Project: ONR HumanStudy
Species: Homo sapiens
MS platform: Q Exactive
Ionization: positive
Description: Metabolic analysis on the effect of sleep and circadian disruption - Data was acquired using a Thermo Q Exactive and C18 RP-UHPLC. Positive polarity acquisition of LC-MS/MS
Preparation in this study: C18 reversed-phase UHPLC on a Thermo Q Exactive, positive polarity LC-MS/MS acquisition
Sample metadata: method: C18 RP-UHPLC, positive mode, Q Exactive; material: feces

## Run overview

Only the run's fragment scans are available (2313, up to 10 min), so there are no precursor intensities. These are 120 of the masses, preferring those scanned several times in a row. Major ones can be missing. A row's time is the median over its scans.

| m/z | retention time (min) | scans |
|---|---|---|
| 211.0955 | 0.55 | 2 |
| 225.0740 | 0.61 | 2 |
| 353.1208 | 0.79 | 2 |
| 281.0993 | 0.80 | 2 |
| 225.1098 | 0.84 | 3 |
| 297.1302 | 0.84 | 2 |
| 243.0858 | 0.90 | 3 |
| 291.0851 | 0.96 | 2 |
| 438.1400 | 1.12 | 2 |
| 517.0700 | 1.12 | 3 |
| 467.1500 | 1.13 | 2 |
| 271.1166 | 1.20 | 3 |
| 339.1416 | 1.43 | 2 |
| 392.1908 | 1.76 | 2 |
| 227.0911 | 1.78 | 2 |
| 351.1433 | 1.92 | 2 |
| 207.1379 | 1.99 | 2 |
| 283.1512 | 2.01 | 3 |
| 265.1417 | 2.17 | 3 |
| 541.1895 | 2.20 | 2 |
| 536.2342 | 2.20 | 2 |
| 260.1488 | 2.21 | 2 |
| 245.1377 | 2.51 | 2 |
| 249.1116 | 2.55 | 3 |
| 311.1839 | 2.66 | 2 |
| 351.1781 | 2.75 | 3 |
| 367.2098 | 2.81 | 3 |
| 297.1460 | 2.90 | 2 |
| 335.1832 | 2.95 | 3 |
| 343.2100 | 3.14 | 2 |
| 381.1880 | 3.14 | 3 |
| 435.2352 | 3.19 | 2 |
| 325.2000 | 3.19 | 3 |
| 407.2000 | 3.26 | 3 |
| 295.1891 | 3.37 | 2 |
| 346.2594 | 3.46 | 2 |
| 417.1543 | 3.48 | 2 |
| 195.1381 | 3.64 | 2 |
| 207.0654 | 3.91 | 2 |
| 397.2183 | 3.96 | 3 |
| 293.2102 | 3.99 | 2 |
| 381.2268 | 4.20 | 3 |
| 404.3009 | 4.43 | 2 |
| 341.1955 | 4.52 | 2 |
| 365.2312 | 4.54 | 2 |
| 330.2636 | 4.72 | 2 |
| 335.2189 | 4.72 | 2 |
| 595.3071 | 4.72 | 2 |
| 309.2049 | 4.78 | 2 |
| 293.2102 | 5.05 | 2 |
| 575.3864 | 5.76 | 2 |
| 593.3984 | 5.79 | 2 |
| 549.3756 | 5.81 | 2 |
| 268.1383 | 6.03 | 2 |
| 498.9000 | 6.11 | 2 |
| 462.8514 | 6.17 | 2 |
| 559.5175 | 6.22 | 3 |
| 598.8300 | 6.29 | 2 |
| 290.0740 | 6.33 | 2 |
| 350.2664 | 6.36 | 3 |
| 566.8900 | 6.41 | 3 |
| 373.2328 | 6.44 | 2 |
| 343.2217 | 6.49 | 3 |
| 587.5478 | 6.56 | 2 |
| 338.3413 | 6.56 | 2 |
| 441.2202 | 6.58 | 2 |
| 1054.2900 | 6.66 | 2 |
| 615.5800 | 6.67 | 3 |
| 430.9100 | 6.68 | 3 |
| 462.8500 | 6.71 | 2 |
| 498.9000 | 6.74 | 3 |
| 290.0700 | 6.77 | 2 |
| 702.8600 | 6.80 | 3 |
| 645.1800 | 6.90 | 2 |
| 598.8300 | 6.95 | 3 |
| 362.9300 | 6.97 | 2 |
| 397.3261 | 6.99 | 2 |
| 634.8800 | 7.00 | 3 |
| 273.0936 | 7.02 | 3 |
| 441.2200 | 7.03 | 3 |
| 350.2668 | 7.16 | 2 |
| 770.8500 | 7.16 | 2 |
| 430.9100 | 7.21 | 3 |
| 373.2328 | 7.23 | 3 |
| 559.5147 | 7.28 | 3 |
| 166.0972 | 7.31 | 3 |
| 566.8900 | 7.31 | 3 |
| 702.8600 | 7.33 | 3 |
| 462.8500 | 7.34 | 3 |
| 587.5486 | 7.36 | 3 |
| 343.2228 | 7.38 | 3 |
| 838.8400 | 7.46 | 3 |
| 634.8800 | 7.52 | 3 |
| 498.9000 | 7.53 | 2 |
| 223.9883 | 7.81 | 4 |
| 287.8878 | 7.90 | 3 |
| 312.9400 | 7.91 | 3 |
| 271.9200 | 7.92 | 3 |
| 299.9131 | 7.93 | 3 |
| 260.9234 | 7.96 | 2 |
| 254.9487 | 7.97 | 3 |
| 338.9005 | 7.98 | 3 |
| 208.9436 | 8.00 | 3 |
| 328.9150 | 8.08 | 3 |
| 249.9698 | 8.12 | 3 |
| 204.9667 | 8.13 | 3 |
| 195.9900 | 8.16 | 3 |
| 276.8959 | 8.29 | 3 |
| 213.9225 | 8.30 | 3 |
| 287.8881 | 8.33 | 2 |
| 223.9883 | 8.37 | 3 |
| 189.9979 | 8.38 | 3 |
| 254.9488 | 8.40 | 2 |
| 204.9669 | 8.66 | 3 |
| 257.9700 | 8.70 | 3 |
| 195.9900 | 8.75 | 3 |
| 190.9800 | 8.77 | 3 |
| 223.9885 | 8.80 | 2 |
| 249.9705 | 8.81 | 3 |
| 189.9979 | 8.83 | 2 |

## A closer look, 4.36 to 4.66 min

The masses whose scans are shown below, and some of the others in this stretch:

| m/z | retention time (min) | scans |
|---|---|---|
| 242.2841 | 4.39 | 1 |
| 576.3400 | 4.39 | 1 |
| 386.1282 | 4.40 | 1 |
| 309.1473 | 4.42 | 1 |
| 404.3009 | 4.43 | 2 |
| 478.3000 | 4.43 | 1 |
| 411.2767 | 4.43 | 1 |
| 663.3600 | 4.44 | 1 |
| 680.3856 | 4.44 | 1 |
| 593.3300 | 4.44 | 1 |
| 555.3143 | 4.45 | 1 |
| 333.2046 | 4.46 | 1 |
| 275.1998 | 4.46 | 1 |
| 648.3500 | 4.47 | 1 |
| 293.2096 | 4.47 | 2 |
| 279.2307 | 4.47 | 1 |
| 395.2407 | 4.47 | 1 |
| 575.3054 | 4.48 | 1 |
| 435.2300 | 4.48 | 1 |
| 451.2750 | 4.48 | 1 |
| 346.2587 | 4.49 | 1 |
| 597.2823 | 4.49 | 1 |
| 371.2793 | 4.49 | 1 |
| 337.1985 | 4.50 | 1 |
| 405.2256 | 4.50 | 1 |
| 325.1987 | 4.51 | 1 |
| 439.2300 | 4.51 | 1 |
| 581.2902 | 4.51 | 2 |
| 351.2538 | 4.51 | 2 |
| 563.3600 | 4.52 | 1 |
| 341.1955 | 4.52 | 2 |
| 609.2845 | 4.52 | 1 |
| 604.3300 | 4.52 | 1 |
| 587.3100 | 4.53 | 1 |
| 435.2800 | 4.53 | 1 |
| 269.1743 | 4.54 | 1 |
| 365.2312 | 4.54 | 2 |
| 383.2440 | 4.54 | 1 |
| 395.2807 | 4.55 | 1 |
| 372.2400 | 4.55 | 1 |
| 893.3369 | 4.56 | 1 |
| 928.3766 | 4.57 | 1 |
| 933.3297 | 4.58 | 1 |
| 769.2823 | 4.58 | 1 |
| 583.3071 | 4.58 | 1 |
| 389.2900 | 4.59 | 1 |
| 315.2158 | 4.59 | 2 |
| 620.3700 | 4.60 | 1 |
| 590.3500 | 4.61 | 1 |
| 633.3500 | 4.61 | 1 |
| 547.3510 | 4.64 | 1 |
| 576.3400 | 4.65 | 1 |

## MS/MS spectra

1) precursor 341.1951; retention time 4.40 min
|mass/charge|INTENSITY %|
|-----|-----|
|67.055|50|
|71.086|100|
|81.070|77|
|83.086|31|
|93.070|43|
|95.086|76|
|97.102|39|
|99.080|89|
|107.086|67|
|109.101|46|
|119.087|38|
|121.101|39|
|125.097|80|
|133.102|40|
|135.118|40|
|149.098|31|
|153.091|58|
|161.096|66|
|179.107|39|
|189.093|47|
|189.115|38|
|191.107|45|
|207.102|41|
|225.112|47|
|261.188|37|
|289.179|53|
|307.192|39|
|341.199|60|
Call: Formula candidates: C18H29O6+ 0.53. If C18H29O6+: fragment formulas: 225.112 C12H17O4+, 207.102 C12H15O3+, 191.107 C12H15O2+, 179.107 C11H15O2+, 161.096 C11H13O+, 153.091 C9H13O2+, 133.102 C10H13+, 121.101 C9H13+, 109.101 C8H13+, 107.086 C8H11+, 99.080 C6H11O+, 97.102 C7H13+, 95.086 C7H11+, 93.070 C7H9+, 83.086 C6H11+, 81.070 C6H9+, 71.086 C5H11+, 67.055 C5H7+. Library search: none.

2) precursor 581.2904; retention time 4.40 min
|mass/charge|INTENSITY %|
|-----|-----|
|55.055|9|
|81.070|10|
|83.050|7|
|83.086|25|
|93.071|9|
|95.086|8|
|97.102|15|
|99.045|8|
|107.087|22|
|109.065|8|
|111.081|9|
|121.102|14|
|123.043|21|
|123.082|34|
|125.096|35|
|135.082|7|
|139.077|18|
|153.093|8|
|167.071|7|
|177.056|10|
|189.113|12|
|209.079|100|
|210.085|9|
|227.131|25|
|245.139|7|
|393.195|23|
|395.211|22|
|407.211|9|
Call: By mass alone: 121.102 C9H13+, 111.081 C7H11O+, 107.087 C8H11+, 99.045 C5H7O2+, 97.102 C7H13+, 95.086 C7H11+, 93.071 C7H9+, 83.086 C6H11+, 83.050 C5H7O+, 81.070 C6H9+, 55.055 C4H7+. No formula scored well. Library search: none.

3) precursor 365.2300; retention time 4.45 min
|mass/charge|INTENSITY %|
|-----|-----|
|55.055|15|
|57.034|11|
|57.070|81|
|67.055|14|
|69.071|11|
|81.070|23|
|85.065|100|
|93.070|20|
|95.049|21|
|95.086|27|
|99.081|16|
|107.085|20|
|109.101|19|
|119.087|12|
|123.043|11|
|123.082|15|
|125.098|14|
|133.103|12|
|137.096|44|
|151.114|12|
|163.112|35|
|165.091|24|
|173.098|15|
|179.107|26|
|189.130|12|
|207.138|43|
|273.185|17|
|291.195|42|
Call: By mass alone: 119.087 C9H11+, 109.101 C8H13+, 107.085 C8H11+, 99.081 C6H11O+, 95.086 C7H11+, 93.070 C7H9+, 81.070 C6H9+, 69.071 C5H9+, 67.055 C5H7+, 57.070 C4H9+, 57.034 C3H5O+, 55.055 C4H7+. Formula candidates: C21H33O5+ 0.16. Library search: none. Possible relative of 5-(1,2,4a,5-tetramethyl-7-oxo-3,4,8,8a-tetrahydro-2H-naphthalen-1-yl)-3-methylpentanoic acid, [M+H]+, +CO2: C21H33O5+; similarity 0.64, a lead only.

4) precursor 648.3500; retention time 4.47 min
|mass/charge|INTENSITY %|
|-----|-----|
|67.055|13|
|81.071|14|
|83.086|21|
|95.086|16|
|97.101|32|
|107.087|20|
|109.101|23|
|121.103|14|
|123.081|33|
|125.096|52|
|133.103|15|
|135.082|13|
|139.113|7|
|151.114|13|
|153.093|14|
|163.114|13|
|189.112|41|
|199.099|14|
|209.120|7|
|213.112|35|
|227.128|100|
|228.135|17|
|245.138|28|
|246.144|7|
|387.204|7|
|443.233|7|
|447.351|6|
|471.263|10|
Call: By mass alone: 109.101 C8H13+, 107.087 C8H11+, 97.101 C7H13+, 95.086 C7H11+, 83.086 C6H11+, 81.071 C6H9+, 67.055 C5H7+. No formula scored well. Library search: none.

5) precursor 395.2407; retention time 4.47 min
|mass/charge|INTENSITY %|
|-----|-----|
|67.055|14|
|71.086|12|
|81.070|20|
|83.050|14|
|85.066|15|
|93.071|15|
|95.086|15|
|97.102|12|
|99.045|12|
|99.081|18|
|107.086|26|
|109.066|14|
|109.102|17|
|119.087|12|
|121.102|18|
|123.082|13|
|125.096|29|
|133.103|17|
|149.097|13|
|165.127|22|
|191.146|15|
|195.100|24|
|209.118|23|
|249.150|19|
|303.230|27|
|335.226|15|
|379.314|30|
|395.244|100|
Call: Tentative composition C22H35O6+. This scan alone may not settle the call.
Peaks:
67.055: C5H7+
71.086: C5H11+
81.070: C6H9+
83.050: C5H7O+
85.066: C5H9O+
93.071: C7H9+
95.086: C7H11+
97.102: C7H13+
99.045: C5H7O2+
99.081: C6H11O+
107.086: C8H11+
109.066: C7H9O+
109.102: C8H13+
119.087: C9H11+
121.102: C9H13+
165.127: C11H17O+
195.100: C11H15O3+
209.118: C12H17O3+
249.150: C15H21O3+
303.230: C20H31O2+ (C2H4O4 lost)
395.244: C22H35O6+ (precursor)

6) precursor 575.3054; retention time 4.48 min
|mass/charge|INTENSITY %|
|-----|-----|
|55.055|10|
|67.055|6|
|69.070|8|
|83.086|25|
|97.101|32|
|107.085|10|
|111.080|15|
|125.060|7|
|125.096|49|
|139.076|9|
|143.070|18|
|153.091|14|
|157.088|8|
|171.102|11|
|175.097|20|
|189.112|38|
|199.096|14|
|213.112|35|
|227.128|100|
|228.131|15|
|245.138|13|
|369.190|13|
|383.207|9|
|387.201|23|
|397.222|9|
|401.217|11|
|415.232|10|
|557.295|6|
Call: Tentative composition C28H47O12+.
Peaks:
55.055: C4H7+
67.055: C5H7+
69.070: C5H9+
83.086: C6H11+
97.101: C7H13+
107.085: C8H11+
111.080: C7H11O+
125.060: C7H9O2+
139.076: C8H11O2+
143.070: C7H11O3+
153.091: C9H13O2+
171.102: C9H15O3+
175.097: C8H15O4+
189.112: C9H17O4+
199.096: C10H15O4+
213.112: C11H17O4+
227.128: C12H19O4+
245.138: C12H21O5+
369.190: C19H29O7+
383.207: C20H31O7+
387.201: C19H31O8+
397.222: C21H33O7+
401.217: C20H33O8+
415.232: C21H35O8+
557.295: C28H45O11+ (H2O lost)

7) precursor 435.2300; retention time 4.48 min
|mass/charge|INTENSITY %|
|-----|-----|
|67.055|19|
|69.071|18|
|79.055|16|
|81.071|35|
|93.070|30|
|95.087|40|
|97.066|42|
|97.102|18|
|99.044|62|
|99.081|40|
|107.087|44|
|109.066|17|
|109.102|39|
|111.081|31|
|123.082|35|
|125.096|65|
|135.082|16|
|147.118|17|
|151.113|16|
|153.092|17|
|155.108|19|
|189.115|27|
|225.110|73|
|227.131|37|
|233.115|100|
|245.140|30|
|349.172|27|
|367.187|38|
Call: By mass alone: 155.108 C9H15O2+, 153.092 C9H13O2+, 135.082 C9H11O+, 111.081 C7H11O+, 109.102 C8H13+, 109.066 C7H9O+, 107.087 C8H11+, 99.081 C6H11O+, 97.102 C7H13+, 97.066 C6H9O+, 95.087 C7H11+, 93.070 C7H9+, 81.071 C6H9+, 79.055 C6H7+, 69.071 C5H9+, 67.055 C5H7+. No formula scored well. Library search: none.

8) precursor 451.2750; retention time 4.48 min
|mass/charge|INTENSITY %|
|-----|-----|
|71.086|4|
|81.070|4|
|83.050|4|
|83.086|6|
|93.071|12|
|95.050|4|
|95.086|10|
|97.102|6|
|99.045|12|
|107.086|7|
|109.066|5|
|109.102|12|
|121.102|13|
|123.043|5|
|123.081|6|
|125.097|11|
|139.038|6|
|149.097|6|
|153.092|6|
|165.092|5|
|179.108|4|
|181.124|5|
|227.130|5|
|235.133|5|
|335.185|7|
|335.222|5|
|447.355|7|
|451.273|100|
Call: By mass alone: 149.097 C10H13O+, 121.102 C9H13+, 109.102 C8H13+, 109.066 C7H9O+, 107.086 C8H11+, 99.045 C5H7O2+, 97.102 C7H13+, 95.086 C7H11+, 93.071 C7H9+, 83.086 C6H11+, 81.070 C6H9+, 71.086 C5H11+. No formula scored well. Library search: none.

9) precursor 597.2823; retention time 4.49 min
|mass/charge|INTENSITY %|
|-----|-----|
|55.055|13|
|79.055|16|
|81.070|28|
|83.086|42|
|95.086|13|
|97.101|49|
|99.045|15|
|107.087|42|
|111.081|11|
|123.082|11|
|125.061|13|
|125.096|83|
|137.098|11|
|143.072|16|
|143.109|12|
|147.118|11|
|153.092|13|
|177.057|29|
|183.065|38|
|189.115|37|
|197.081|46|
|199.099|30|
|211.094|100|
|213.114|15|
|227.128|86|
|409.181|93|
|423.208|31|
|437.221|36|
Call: Tentative composition C28H46NaO12+.
Peaks:
55.055: C4H7+
79.055: C6H7+
81.070: C6H9+
83.086: C6H11+
95.086: C7H11+
97.101: C7H13+
99.045: C5H7O2+
107.087: C8H11+
111.081: C7H11O+
153.092: C9H13O2+
183.065: C9H11O4+
197.081: C10H13O4+
211.094: C9H16NaO4+
227.128: C12H19O4+
409.181: C19H30NaO8+

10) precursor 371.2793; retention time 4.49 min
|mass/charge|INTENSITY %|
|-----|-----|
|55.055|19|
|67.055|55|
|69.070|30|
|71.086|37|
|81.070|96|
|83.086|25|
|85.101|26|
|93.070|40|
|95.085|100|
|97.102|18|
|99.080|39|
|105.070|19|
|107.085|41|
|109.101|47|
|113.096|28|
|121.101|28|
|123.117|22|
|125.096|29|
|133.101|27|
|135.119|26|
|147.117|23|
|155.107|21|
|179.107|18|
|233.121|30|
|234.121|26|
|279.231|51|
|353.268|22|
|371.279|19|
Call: C21H39O5+; most likely C21H38O5 as [M+H]+. No structure assigned.
Peaks:
55.055: C4H7+
67.055: C5H7+
69.070: C5H9+
71.086: C5H11+
81.070: C6H9+
83.086: C6H11+
85.101: C6H13+
93.070: C7H9+
95.085: C7H11+
97.102: C7H13+
99.080: C6H11O+
105.070: C8H9+
107.085: C8H11+
109.101: C8H13+
113.096: C7H13O+
121.101: C9H13+
123.117: C9H15+
133.101: C10H13+
147.117: C11H15+
155.107: C9H15O2+
179.107: C11H15O2+
279.231: C18H31O2+ (C3H8O3 lost)
353.268: C21H37O4+ (H2O lost)
371.279: C21H39O5+ (precursor)

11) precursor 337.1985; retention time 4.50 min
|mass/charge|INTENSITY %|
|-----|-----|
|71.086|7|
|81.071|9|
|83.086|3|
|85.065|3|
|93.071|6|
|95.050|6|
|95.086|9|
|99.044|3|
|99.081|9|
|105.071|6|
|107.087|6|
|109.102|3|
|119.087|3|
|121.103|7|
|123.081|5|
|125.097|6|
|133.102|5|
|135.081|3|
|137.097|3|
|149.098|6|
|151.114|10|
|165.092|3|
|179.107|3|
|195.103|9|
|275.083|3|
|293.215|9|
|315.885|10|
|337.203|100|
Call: By mass alone: 137.097 C9H13O+, 135.081 C9H11O+, 133.102 C10H13+, 119.087 C9H11+, 109.102 C8H13+, 107.087 C8H11+, 105.071 C8H9+, 99.081 C6H11O+, 95.086 C7H11+, 95.050 C6H7O+, 93.071 C7H9+, 83.086 C6H11+, 81.071 C6H9+, 71.086 C5H11+. No formula scored well. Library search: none.

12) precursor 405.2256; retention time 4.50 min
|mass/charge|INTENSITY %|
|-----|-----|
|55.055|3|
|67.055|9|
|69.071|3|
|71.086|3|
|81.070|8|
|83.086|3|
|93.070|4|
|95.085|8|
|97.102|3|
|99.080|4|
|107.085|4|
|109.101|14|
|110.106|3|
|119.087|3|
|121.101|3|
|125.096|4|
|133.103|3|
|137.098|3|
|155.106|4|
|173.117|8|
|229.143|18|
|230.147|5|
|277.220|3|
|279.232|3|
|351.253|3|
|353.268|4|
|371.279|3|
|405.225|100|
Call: C21H34NaO6+; most likely C21H34O6 as [M+Na]+. No structure assigned. This ion alone may not settle the call.
Peaks:
55.055: C4H7+
67.055: C5H7+
69.071: C5H9+
71.086: C5H11+
81.070: C6H9+
83.086: C6H11+
93.070: C7H9+
95.085: C7H11+
97.102: C7H13+
99.080: C6H11O+
107.085: C8H11+
109.101: C8H13+
121.101: C9H13+
155.106: C9H15O2+
173.117: C9H17O3+
229.143: C12H21O4+
279.232: C18H31O2+
405.225: C21H34NaO6+ (precursor)

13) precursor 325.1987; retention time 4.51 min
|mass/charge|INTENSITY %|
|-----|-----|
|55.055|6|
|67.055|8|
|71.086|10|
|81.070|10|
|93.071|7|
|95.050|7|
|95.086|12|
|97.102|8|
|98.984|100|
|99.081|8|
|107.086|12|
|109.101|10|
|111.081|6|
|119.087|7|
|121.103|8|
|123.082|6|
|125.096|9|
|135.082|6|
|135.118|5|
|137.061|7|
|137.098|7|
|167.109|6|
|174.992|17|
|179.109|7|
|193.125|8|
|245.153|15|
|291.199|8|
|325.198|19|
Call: Tentative composition C18H29O5+. This scan alone may not settle the call. Some main peaks are unassigned, so the spectrum may be mixed.

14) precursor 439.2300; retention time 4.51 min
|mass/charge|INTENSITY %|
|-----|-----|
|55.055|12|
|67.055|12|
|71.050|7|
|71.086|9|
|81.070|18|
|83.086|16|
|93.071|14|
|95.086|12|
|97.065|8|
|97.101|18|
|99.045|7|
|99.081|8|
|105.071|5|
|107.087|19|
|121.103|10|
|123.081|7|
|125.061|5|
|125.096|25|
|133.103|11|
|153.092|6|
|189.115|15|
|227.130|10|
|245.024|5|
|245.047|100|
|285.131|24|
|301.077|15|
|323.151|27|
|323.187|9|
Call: By mass alone: 107.087 C8H11+, 99.045 C5H7O2+, 97.101 C7H13+, 95.086 C7H11+, 93.071 C7H9+, 83.086 C6H11+, 81.070 C6H9+, 71.086 C5H11+, 67.055 C5H7+, 55.055 C4H7+. No formula scored well. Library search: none.

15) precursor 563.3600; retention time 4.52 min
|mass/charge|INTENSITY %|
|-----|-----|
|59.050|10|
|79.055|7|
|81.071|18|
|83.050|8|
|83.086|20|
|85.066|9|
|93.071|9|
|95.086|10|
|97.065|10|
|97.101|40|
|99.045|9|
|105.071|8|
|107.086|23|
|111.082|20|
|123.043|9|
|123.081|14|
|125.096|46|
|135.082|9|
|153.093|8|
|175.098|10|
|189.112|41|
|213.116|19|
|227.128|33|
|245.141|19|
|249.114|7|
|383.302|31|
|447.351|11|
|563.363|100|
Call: By mass alone: 135.082 C9H11O+, 111.082 C7H11O+, 107.086 C8H11+, 105.071 C8H9+, 99.045 C5H7O2+, 97.101 C7H13+, 95.086 C7H11+, 93.071 C7H9+, 85.066 C5H9O+, 83.086 C6H11+, 83.050 C5H7O+, 81.071 C6H9+, 79.055 C6H7+, 59.050 C3H7O+. No formula scored well. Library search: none.

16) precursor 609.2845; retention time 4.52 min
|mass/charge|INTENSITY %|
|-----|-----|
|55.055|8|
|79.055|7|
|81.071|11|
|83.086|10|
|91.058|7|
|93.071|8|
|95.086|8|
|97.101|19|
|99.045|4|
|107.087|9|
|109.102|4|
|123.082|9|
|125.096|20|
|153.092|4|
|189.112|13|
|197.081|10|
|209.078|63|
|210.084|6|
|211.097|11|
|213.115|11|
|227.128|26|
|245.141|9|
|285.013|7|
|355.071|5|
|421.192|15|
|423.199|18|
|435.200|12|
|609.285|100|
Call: Tentative composition C29H46NaO12+. This ion alone may not settle the call.
Peaks:
55.055: C4H7+
79.055: C6H7+
81.071: C6H9+
83.086: C6H11+
93.071: C7H9+
95.086: C7H11+
97.101: C7H13+
99.045: C5H7O2+
107.087: C8H11+
109.102: C8H13+
189.112: C9H17O4+
197.081: C10H13O4+
209.078: C9H14NaO4+
211.097: C11H15O4+
227.128: C12H19O4+
609.285: C29H46NaO12+ (precursor)

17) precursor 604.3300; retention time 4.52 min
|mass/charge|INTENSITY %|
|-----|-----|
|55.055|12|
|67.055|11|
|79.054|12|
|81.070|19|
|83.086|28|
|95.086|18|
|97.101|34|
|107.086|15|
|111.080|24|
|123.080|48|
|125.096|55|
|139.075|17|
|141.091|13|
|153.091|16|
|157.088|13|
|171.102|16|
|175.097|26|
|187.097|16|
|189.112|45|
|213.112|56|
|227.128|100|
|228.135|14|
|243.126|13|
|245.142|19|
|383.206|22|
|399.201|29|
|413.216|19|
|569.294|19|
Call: Mass differences fit H2O + NH3 to 569.294. By mass alone: 107.086 C8H11+, 97.101 C7H13+, 95.086 C7H11+, 83.086 C6H11+, 81.070 C6H9+, 79.054 C6H7+, 67.055 C5H7+, 55.055 C4H7+. Formula candidates: C29H50NO12+ 0.18. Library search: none.

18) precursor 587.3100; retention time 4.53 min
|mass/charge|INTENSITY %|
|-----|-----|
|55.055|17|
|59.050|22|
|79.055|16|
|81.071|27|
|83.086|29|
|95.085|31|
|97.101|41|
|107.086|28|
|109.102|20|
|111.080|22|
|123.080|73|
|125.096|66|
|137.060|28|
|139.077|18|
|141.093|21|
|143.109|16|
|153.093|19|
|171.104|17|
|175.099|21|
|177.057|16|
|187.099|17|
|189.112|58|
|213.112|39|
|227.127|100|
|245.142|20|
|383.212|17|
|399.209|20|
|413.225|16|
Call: Tentative composition C29H47O12+. This scan alone may not settle the call.
Peaks:
55.055: C4H7+
59.050: C3H7O+
79.055: C6H7+
81.071: C6H9+
83.086: C6H11+
95.085: C7H11+
97.101: C7H13+
107.086: C8H11+
109.102: C8H13+
111.080: C7H11O+
137.060: C8H9O2+
189.112: C9H17O4+
213.112: C11H17O4+
227.127: C12H19O4+

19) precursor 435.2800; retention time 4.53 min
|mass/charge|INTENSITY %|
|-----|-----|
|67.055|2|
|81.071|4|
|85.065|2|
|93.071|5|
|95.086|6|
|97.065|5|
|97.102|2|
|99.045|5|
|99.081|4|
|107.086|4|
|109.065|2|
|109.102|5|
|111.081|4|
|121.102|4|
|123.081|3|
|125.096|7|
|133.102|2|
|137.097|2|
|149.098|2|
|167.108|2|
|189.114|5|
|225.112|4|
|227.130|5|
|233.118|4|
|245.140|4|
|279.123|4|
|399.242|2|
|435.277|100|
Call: By mass alone: 137.097 C9H13O+, 133.102 C10H13+, 121.102 C9H13+, 111.081 C7H11O+, 109.102 C8H13+, 107.086 C8H11+, 99.081 C6H11O+, 97.102 C7H13+, 95.086 C7H11+, 93.071 C7H9+, 81.071 C6H9+, 67.055 C5H7+. Formula candidates: C19H39N4O7+ 0.11. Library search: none.

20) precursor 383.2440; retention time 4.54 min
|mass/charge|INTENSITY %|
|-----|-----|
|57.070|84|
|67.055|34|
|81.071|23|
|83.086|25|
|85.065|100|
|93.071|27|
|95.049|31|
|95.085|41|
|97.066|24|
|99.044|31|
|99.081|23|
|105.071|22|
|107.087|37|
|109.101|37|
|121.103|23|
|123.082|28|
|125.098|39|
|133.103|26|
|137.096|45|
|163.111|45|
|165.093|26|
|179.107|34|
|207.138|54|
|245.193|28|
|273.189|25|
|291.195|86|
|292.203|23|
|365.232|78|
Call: Appears at about the same time as scan 12, and the two masses fit one molecule, C21H34O6, as [M+Na]+ there and [M+H]+ here. Tentatively the lipid MG 18:4;O2 (C21H34O6, [M+H]+).
Peaks:
57.070: C4H9+
67.055: C5H7+
81.071: C6H9+
83.086: C6H11+
85.065: C5H9O+
93.071: C7H9+
95.049: C6H7O+
95.085: C7H11+
97.066: C6H9O+
99.044: C5H7O2+
99.081: C6H11O+
105.071: C8H9+
107.087: C8H11+
109.101: C8H13+
137.096: C9H13O+
163.111: C11H15O+
179.107: C11H15O2+
207.138: C13H19O2+
291.195: C18H27O3+ (C3H8O3 lost)
365.232: C21H33O5+ (H2O lost)

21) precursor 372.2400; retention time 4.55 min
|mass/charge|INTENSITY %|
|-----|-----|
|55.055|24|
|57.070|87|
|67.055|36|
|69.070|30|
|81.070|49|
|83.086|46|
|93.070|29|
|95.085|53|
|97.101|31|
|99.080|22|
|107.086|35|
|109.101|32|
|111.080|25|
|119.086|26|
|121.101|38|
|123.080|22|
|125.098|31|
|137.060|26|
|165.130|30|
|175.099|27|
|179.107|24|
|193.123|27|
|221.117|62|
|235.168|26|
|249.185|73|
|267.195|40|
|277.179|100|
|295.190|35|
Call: By mass alone: 121.101 C9H13+, 119.086 C9H11+, 109.101 C8H13+, 107.086 C8H11+, 97.101 C7H13+, 95.085 C7H11+, 93.070 C7H9+, 83.086 C6H11+, 81.070 C6H9+, 69.070 C5H9+, 67.055 C5H7+, 57.070 C4H9+, 55.055 C4H7+. Formula candidates: C19H34NO6+ 0.15. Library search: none.

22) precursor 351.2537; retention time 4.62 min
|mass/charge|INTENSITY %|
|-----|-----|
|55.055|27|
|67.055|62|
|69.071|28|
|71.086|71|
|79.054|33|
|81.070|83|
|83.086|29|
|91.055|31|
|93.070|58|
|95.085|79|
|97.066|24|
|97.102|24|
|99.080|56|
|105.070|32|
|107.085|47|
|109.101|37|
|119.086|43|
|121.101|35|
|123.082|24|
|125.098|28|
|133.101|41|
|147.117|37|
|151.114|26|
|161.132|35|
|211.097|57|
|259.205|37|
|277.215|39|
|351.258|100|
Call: Tentative: 10-Gingerol (C21H34O4, [M+H]+), C(=O)(CCc1ccc(O)c(OC)c1)CC(O)CCCCCCCCC, or a close isomer. Chain isomers are possible. Compound class: Benzenoids > Phenols.
Peaks:
55.055: C4H7+
67.055: C5H7+
69.071: C5H9+
71.086: C5H11+
79.054: C6H7+
81.070: C6H9+
83.086: C6H11+
91.055: C7H7+
93.070: C7H9+
95.085: C7H11+
97.066: C6H9O+
97.102: C7H13+
105.070: C8H9+
107.085: C8H11+
109.101: C8H13+
119.086: C9H11+
121.101: C9H13+
133.101: C10H13+
147.117: C11H15+

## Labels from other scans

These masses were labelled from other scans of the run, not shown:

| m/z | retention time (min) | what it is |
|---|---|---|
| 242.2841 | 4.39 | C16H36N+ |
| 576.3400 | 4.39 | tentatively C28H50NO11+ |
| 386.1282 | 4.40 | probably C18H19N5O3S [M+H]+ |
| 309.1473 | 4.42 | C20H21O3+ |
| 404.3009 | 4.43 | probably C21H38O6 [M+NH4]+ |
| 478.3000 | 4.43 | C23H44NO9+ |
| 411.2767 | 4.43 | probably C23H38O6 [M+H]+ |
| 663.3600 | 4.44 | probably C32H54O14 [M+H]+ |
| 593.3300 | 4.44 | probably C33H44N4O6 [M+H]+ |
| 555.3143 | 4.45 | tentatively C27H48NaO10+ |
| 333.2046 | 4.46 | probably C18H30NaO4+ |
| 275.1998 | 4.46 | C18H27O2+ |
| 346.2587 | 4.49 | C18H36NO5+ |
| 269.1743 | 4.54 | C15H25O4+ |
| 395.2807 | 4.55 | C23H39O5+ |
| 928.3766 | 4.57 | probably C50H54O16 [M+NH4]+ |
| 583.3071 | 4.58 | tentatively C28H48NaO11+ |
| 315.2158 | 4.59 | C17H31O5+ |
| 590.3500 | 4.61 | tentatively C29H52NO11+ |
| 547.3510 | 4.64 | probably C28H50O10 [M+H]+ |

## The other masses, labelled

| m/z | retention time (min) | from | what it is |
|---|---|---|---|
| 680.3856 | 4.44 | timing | probably [M+NH4]+ of the molecule that gives 663.3600 (C32H54O14) |
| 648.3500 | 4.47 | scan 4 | unknown |
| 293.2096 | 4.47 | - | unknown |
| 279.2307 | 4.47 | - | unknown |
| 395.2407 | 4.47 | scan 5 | tentatively C22H35O6+ |
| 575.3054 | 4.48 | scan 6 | tentatively C28H47O12+ |
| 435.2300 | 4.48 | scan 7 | unknown |
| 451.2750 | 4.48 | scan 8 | unknown |
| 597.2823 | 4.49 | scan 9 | tentatively C28H46NaO12+ |
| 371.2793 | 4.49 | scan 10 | probably C21H38O5 [M+H]+ |
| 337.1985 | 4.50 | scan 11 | unknown |
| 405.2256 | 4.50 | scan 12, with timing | probably [M+Na]+ of the molecule that gives 383.2440 (tentatively MG 18:4;O2) |
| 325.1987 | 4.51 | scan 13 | tentatively C18H29O5+ (the spectrum may be mixed) |
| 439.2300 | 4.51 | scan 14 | unknown |
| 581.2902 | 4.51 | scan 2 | unknown |
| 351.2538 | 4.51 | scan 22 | tentatively 10-Gingerol or an isomer, C21H34O4 [M+H]+ |
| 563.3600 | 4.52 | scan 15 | unknown |
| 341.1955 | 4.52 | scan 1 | unknown |
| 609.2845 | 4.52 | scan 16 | tentatively C29H46NaO12+ |
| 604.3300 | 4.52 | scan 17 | unknown |
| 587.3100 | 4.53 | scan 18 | tentatively C29H47O12+ |
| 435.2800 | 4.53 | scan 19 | unknown |
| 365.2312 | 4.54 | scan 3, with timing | probably [M+H-H2O]+ of the molecule that gives 383.2440 (tentatively MG 18:4;O2) |
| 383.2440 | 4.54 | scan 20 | tentatively MG 18:4;O2, C21H34O6 [M+H]+ |
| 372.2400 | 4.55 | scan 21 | unknown |
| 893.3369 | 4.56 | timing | probably [M+H-H2O]+ of the molecule that gives 928.3766 (C50H54O16) |
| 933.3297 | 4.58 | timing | probably [M+Na]+ of the molecule that gives 928.3766 (C50H54O16) |
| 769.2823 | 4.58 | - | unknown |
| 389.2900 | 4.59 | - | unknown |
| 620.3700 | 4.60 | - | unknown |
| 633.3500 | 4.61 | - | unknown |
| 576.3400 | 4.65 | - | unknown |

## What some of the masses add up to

- At 4.44 min, 2 masses probably come from one molecule, C32H54O14: 663.3600 [M+H]+ and 680.3856 [M+NH4]+.
- At 4.54 min, 3 masses probably come from one molecule, tentatively MG 18:4;O2 (C21H34O6): 383.2440 [M+H]+, 405.2256 [M+Na]+ and 365.2312 [M+H-H2O]+.
- At 4.57 min, 3 masses probably come from one molecule, C50H54O16: 928.3766 [M+NH4]+, 933.3297 [M+Na]+ and 893.3369 [M+H-H2O]+.